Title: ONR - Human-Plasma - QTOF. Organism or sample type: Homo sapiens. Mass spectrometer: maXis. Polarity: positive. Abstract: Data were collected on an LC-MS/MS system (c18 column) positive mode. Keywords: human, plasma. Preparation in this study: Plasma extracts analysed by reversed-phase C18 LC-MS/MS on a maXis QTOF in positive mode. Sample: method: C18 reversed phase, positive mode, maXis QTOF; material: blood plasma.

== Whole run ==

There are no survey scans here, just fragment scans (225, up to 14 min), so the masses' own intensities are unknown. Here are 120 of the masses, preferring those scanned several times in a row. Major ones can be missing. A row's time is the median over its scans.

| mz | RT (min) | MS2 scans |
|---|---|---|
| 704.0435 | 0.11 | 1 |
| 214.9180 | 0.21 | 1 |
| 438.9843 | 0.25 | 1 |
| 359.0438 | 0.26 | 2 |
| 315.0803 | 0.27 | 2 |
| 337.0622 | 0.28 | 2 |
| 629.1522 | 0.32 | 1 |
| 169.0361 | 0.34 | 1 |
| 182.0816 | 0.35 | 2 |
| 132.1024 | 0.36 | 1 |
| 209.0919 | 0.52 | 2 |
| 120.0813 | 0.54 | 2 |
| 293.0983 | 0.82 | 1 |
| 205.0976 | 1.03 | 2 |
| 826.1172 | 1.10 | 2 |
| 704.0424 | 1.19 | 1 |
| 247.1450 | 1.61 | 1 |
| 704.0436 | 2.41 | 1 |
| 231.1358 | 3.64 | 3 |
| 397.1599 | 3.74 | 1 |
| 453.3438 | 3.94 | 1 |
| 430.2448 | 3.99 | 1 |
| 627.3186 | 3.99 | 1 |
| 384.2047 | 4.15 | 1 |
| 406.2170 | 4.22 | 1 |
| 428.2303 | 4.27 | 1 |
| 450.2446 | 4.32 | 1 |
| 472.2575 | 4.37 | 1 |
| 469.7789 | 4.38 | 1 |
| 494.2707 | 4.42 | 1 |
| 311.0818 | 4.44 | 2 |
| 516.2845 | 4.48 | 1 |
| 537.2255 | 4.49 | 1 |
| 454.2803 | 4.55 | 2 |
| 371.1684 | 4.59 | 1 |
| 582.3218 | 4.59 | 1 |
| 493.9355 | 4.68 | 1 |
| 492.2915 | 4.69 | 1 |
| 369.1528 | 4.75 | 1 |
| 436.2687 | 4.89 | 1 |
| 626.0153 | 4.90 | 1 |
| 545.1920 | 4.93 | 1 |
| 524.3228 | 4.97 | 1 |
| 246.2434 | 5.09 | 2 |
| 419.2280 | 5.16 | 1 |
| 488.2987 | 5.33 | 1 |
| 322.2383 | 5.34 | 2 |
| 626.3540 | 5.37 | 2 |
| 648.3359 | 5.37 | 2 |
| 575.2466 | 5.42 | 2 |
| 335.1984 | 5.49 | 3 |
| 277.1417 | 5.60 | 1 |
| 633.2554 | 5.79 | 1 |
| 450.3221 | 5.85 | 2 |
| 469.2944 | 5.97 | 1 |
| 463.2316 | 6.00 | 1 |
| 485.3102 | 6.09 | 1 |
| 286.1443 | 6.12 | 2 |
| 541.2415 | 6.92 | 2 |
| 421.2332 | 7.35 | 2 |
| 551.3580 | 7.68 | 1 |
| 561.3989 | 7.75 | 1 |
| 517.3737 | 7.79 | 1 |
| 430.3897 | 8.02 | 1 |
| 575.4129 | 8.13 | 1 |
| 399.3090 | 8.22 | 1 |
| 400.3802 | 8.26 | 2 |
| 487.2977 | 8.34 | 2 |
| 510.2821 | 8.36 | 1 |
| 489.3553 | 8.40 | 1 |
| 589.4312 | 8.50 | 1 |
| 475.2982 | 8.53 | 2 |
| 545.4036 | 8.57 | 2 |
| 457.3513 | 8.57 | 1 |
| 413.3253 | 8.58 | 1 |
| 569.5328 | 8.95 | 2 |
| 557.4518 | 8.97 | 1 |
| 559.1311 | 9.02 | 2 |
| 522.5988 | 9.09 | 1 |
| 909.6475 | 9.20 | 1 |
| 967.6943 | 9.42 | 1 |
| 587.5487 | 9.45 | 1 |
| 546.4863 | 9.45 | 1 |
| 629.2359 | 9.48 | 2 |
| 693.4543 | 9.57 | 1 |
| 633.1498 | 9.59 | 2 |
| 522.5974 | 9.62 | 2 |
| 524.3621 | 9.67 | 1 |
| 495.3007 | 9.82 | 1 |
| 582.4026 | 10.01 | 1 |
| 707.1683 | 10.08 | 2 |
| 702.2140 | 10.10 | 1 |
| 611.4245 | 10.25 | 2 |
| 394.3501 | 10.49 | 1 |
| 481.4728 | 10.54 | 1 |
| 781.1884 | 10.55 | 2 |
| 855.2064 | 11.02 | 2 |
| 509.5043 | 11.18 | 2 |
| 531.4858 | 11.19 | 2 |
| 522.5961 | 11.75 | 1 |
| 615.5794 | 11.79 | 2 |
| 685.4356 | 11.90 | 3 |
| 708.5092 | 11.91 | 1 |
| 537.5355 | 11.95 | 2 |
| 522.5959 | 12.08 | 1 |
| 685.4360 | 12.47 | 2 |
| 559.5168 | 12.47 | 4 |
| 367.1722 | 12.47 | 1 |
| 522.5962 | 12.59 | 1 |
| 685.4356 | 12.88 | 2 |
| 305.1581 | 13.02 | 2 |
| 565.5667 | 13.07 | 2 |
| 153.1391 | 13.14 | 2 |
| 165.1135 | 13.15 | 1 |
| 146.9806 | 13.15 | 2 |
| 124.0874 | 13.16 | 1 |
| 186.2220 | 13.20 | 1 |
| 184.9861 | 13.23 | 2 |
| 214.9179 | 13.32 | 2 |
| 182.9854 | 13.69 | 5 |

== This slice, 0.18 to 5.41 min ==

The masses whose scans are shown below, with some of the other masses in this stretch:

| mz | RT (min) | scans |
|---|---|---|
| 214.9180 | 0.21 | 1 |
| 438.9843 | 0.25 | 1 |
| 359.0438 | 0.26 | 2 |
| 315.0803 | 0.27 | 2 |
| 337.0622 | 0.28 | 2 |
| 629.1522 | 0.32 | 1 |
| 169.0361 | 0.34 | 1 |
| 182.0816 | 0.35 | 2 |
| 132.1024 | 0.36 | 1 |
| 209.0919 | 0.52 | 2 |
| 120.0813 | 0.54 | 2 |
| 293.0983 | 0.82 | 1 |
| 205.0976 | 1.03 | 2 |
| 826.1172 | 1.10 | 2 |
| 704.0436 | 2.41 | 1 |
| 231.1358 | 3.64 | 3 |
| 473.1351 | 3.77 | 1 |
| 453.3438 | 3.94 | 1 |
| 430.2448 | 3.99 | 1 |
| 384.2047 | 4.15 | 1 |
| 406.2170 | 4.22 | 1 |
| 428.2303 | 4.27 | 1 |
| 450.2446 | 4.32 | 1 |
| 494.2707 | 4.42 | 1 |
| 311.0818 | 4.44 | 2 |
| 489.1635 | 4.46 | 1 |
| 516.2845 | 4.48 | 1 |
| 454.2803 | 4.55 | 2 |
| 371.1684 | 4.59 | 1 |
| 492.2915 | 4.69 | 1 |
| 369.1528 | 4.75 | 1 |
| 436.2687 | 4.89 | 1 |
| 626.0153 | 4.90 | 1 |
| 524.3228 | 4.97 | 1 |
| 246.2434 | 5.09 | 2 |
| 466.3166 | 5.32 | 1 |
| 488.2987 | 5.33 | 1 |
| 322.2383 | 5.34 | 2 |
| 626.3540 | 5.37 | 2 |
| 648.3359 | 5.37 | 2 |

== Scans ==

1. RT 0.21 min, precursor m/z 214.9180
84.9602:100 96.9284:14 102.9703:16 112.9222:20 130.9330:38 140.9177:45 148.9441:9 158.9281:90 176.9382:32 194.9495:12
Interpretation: Likely inorganic or metal-containing ion. Estimated probability 0.80.

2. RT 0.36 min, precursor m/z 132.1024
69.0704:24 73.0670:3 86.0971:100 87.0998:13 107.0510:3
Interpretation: [M+H]+ of C6H13NO2; probably Isoleucine, CCC(C)C(N)C(=O)O or a near isomer. Estimated probability 0.83. Class: Carboxylic acids and derivatives.
Peaks:
  69.0704 C5H9+ loss of CH5NO2
  86.0971 C5H12N+ loss of CH2O2

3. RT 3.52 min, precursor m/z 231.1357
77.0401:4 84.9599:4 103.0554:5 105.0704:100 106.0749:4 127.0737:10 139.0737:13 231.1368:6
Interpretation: [M+H]+ of C11H14N6; best candidate, uncertain: 2-N-[(2-methylphenyl)methyl]-1,3,5-triazine-2,4,6-triamine, Cc1ccccc1CNc1nc(N)nc(N)n1. Estimated probability 0.50. Class: Benzene and substituted derivatives.
Structure candidates for C11H14N6 [M+H]+, most likely first:
  50% 2-N-[(2-methylphenyl)methyl]-1,3,5-triazine-2,4,6-triamine, Cc1ccccc1CNc1nc(N)nc(N)n1
  4% 2-N-[(4-methylphenyl)methyl]-1,3,5-triazine-2,4,6-triamine, Cc1ccc(CNc2nc(N)nc(N)n2)cc1
  46% other

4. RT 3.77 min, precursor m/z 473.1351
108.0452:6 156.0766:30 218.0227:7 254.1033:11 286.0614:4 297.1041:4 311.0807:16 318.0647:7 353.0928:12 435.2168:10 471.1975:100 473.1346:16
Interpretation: C18H25N4O9S+; most likely C18H24N4O9S as [M+H]+. No structure assigned.

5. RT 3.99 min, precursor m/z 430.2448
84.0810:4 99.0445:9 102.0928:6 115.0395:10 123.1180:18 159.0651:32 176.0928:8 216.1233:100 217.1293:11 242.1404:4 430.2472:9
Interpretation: Likely COC(=O)CCC(=O)OCCN1C(C)(C)CC(OC(=O)CCC(=O)OC)CC1(C)C (C21H35NO8, [M+H]+). Estimated probability 0.78. Class: Carboxylic acids and derivatives.
Peaks:
  84.0810 C5H10N+ tetrahydropyridinium (piperidine type)
  99.0445 C5H7O2+
  115.0395 C5H7O3+ from *C(=O)CCC(=O)OC
  123.1180 C9H15+
  159.0651 C7H11O4+ from *CCOC(=O)CCC(=O)OC
  176.0928 C7H14NO4+
  216.1233 C10H18NO4+
  242.1404 C12H20NO4+
  430.2472 C21H36NO8+ (precursor)
Structure candidates for C21H35NO8 [M+H]+, most likely first:
  78% COC(=O)CCC(=O)OCCN1C(C)(C)CC(OC(=O)CCC(=O)OC)CC1(C)C
  22% other

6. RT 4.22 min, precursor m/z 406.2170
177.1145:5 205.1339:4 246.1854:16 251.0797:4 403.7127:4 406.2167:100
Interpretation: Formula candidates: C21H32N3O3S+, score 0.23.

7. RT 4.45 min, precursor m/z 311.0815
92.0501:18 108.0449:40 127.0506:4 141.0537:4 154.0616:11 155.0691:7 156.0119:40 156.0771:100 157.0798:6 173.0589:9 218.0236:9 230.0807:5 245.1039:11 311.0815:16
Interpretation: Likely Sulfadimethoxine, COc1cc(NS(=O)(=O)c2ccc(N)cc2)nc(OC)n1 (C12H14N4O4S, [M+H]+). Estimated probability 0.79. Class: Benzene and substituted derivatives.
Peaks:
  92.0501 C6H6N+ from *c1ccc(N)cc1
  108.0449 C6H6NO+
  154.0616 C6H8N3O2+ from *Nc1cc(OC)nc(OC)n1
  156.0119 C6H6NO2S+ from *S(=O)(=O)c1ccc(N)cc1
  156.0771 C6H10N3O2+ from *Nc1cc(OC)nc(OC)n1
  218.0236 C6H8N3O4S+ from *S(=O)(=O)Nc1cc(OC)nc(OC)n1
  245.1039 C12H13N4O2+ loss of H2O2S
  311.0815 C12H15N4O4S+ (precursor)
Structure candidates for C12H14N4O4S [M+H]+, most likely first:
  79% Sulfadimethoxine, COc1cc(NS(=O)(=O)c2ccc(N)cc2)nc(OC)n1
  9% sulphamoprine, COc1cc(OC)nc(NS(=O)(=O)c2ccc(N)cc2)n1
  5% Sulfadoxine, COc1ncnc(NS(=O)(=O)c2ccc(N)cc2)c1OC
  7% other

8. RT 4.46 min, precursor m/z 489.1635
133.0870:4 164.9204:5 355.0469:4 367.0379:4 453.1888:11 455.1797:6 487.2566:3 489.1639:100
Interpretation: Tentative composition C24H31ClNaO7+. This scan alone may not settle the call.

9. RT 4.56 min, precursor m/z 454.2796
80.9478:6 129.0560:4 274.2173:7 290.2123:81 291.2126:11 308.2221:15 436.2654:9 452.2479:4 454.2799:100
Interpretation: C24H40NO7+; most likely C24H39NO7 as [M+H]+. No structure assigned. Estimated probability 0.85.
Peaks:
  274.2173 C18H28NO+
  290.2123 C18H28NO2+
  291.2126 C22H27+
  308.2221 C18H30NO3+
  454.2799 C24H40NO7+ (precursor)

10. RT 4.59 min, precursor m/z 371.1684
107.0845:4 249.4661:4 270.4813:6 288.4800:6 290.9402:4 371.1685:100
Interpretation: Tentative composition C16H28NaO8+. This ion alone may not settle the call.

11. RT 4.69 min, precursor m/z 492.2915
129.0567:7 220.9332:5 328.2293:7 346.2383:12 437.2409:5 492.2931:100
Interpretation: Tentative composition C25H43NNaO7+. This scan alone may not settle the call.

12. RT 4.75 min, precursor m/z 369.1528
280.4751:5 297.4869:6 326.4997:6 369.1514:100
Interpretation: The ion is C16H26NaO8+. This ion alone may not settle the call.

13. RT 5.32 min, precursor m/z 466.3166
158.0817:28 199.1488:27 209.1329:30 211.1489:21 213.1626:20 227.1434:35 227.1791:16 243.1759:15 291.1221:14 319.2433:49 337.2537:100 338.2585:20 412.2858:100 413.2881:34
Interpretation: C26H43NO6, [M+H]+: glycocholic acid or an isomer (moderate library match). CC(CCC(O)=NCC(=O)O)C1CCC2C3C(O)CC4CC(O)CCC4(C)C3CC(O)C12C. Class: Lipids and lipid-like molecules > Steroids and steroid derivatives.
Peaks:
  158.0817 C7H12NO3+
  199.1488 C15H19+
  209.1329 C16H17+
  211.1489 C16H19+
  227.1434 C16H19O+
  227.1791 C17H23+
  319.2433 C24H31+
  337.2537 C24H33O+
  412.2858 C26H38NO3+ loss of 3 H2O

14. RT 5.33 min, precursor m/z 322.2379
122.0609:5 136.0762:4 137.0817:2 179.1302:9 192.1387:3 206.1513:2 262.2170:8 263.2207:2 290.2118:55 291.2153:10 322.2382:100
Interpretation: [M+H]+ of C19H31NO3; a weak lead is methyl 12-(5-hydroxy-6-methyl-2-pyridinyl)dodecanoate, COC(=O)CCCCCCCCCCCc1ccc(O)c(C)n1 or something close to it. Estimated probability 0.51.
Peaks:
  122.0609 C7H8NO+
  136.0762 C8H10NO+
  179.1302 C11H17NO+•
  192.1387 C12H18NO+
  262.2170 C17H28NO+ loss of C2H4O2
  290.2118 C18H28NO2+ loss of CH4O
  322.2382 C19H32NO3+ (precursor)
Structure candidates for C19H31NO3 [M+H]+, most likely first:
  27% methyl 12-(5-hydroxy-6-methyl-2-pyridinyl)dodecanoate, COC(=O)CCCCCCCCCCCc1ccc(O)c(C)n1
  73% other

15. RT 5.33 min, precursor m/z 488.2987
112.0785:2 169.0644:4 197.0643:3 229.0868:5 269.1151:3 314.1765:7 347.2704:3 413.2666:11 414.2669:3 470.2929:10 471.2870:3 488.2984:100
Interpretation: Elutes with scan 13, and the two masses fit one molecule, C26H43NO6, as [M+H]+ there and [M+Na]+ here. That would make the ion C26H43NNaO6+.
Peaks:
  169.0644 C12H9O+
  229.0868 C14H13O3+
  269.1151 C15H18NaO3+
  413.2666 C24H38NaO4+ loss of C2H5NO2
  414.2669 C25H36NO4+
  488.2984 C26H43NNaO6+ (precursor)
Structure candidates for C26H43NO6 [M+Na]+, most likely first:
  9% CC(CCC(=O)NCC(=O)O)C1CCC2C3CC(O)C4CC(O)CCC4(C)C3CC(O)C12C
  5% glycocholic acid, CC(CCC(=O)NCC(=O)O)C1CCC2C3C(O)CC4CC(O)CCC4(C)C3CC(O)C12C
  86% other

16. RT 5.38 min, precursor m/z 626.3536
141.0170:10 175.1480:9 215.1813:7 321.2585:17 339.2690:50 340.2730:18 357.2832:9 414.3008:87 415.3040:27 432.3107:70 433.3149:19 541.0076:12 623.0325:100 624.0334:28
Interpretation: C32H52NO11+; most likely C32H51NO11 as [M+H]+. No structure assigned. Estimated probability 0.98. Class: Steroids and steroid derivatives.
Peaks:
  175.1480 C13H19+
  321.2585 C24H33+
  339.2690 C24H35O+
  414.3008 C26H40NO3+
  432.3107 C26H42NO4+
Structure candidates for C32H51NO11 [M+H]+, most likely first:
  23% Glycochenodeoxycholic acid 3-glucuronide, CC(CCC(=O)NCC(=O)O)C1CCC2C3C(O)CC4CC(OC5OC(C(=O)O)C(O)C(O)C5O)CCC4(C)C3CCC12C
  8% CC(CCC(=O)NCC(=O)O)C1CCC2C3CCC4CC(OC5OC(C(=O)O)C(O)C(O)C5O)CCC4(C)C3CC(O)C12C (in silico)
  69% other

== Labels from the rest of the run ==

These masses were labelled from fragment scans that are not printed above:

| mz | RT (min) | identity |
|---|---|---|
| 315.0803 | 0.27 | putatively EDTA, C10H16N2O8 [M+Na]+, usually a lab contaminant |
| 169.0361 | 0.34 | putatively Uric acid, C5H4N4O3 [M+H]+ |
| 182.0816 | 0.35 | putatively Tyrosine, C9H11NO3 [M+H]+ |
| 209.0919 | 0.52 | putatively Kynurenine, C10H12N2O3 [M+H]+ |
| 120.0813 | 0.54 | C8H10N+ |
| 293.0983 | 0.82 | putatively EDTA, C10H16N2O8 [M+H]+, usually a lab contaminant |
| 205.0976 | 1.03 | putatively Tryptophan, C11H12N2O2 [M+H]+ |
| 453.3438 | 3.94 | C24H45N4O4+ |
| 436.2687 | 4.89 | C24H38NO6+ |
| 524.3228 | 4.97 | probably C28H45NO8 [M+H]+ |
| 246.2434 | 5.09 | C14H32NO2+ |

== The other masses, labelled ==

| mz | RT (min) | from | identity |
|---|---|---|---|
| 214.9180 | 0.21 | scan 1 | probably an inorganic or metal-containing ion |
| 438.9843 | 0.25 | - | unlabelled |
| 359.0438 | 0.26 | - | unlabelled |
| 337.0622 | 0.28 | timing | probably [M+2Na-H]+ of the molecule that gives 315.0803 (putatively EDTA), usually a lab contaminant |
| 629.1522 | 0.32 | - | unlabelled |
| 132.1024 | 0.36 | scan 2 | likely Isoleucine or an isomer, C6H13NO2 [M+H]+ |
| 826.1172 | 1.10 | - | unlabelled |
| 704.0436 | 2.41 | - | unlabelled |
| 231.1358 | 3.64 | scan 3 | tentatively 2-N-[(2-methylphenyl)methyl]-1,3,5-triazine-2,4,6-triamine, C11H14N6 [M+H]+ |
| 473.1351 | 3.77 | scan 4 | probably C18H24N4O9S [M+H]+ |
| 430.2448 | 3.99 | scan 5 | likely COC(=O)CCC(=O)OCCN1C(C)(C)CC(OC(=O)CCC(=O)OC)CC1(C)C, C21H35NO8 [M+H]+, usually a lab contaminant |
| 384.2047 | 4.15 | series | probably a PEG-type polymer or detergent, in a series with steps of C2H4O |
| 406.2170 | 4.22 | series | probably a PEG-type polymer or detergent, in a series with steps of C2H4O |
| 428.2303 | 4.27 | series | probably a PEG-type polymer or detergent, in a series with steps of C2H4O |
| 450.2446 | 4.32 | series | probably a PEG-type polymer or detergent, in a series with steps of C2H4O |
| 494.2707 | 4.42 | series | probably a PEG-type polymer or detergent, in a series with steps of C2H4O |
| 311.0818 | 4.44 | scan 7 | likely Sulfadimethoxine, C12H14N4O4S [M+H]+, often an added standard |
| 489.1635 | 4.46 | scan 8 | tentatively C24H31ClNaO7+ |
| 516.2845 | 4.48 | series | probably a PEG-type polymer or detergent, in a series with steps of C2H4O |
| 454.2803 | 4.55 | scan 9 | probably C24H39NO7 [M+H]+ |
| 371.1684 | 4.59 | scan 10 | tentatively C16H28NaO8+ |
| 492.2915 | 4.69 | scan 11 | tentatively C25H43NNaO7+ |
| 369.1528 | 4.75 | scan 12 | probably C16H26NaO8+ |
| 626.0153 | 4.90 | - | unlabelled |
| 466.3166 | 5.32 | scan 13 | tentatively glycocholic acid or an isomer, C26H43NO6 [M+H]+ |
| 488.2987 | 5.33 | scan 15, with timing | probably [M+Na]+ of the molecule that gives 466.3166 (tentatively glycocholic acid or an isomer) |
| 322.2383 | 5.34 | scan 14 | tentatively methyl 12-(5-hydroxy-6-methyl-2-pyridinyl)dodecanoate or an isomer, C19H31NO3 [M+H]+ |
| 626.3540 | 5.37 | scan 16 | probably C32H51NO11 [M+H]+ |
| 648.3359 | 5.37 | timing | probably [M+Na]+ of the molecule that gives 626.3540 (C32H51NO11) |

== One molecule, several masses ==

- At 0.27 min, 2 masses probably come from one molecule, putatively EDTA (C10H16N2O8), usually a lab contaminant: 315.0803 [M+Na]+ and 337.0622 [M+2Na-H]+.
- At 5.32 min, 2 masses probably come from one molecule, tentatively glycocholic acid or an isomer (C26H43NO6): 466.3166 [M+H]+ and 488.2987 [M+Na]+.
- At 5.37 min, 2 masses probably come from one molecule, C32H51NO11: 626.3540 [M+H]+ and 648.3359 [M+Na]+.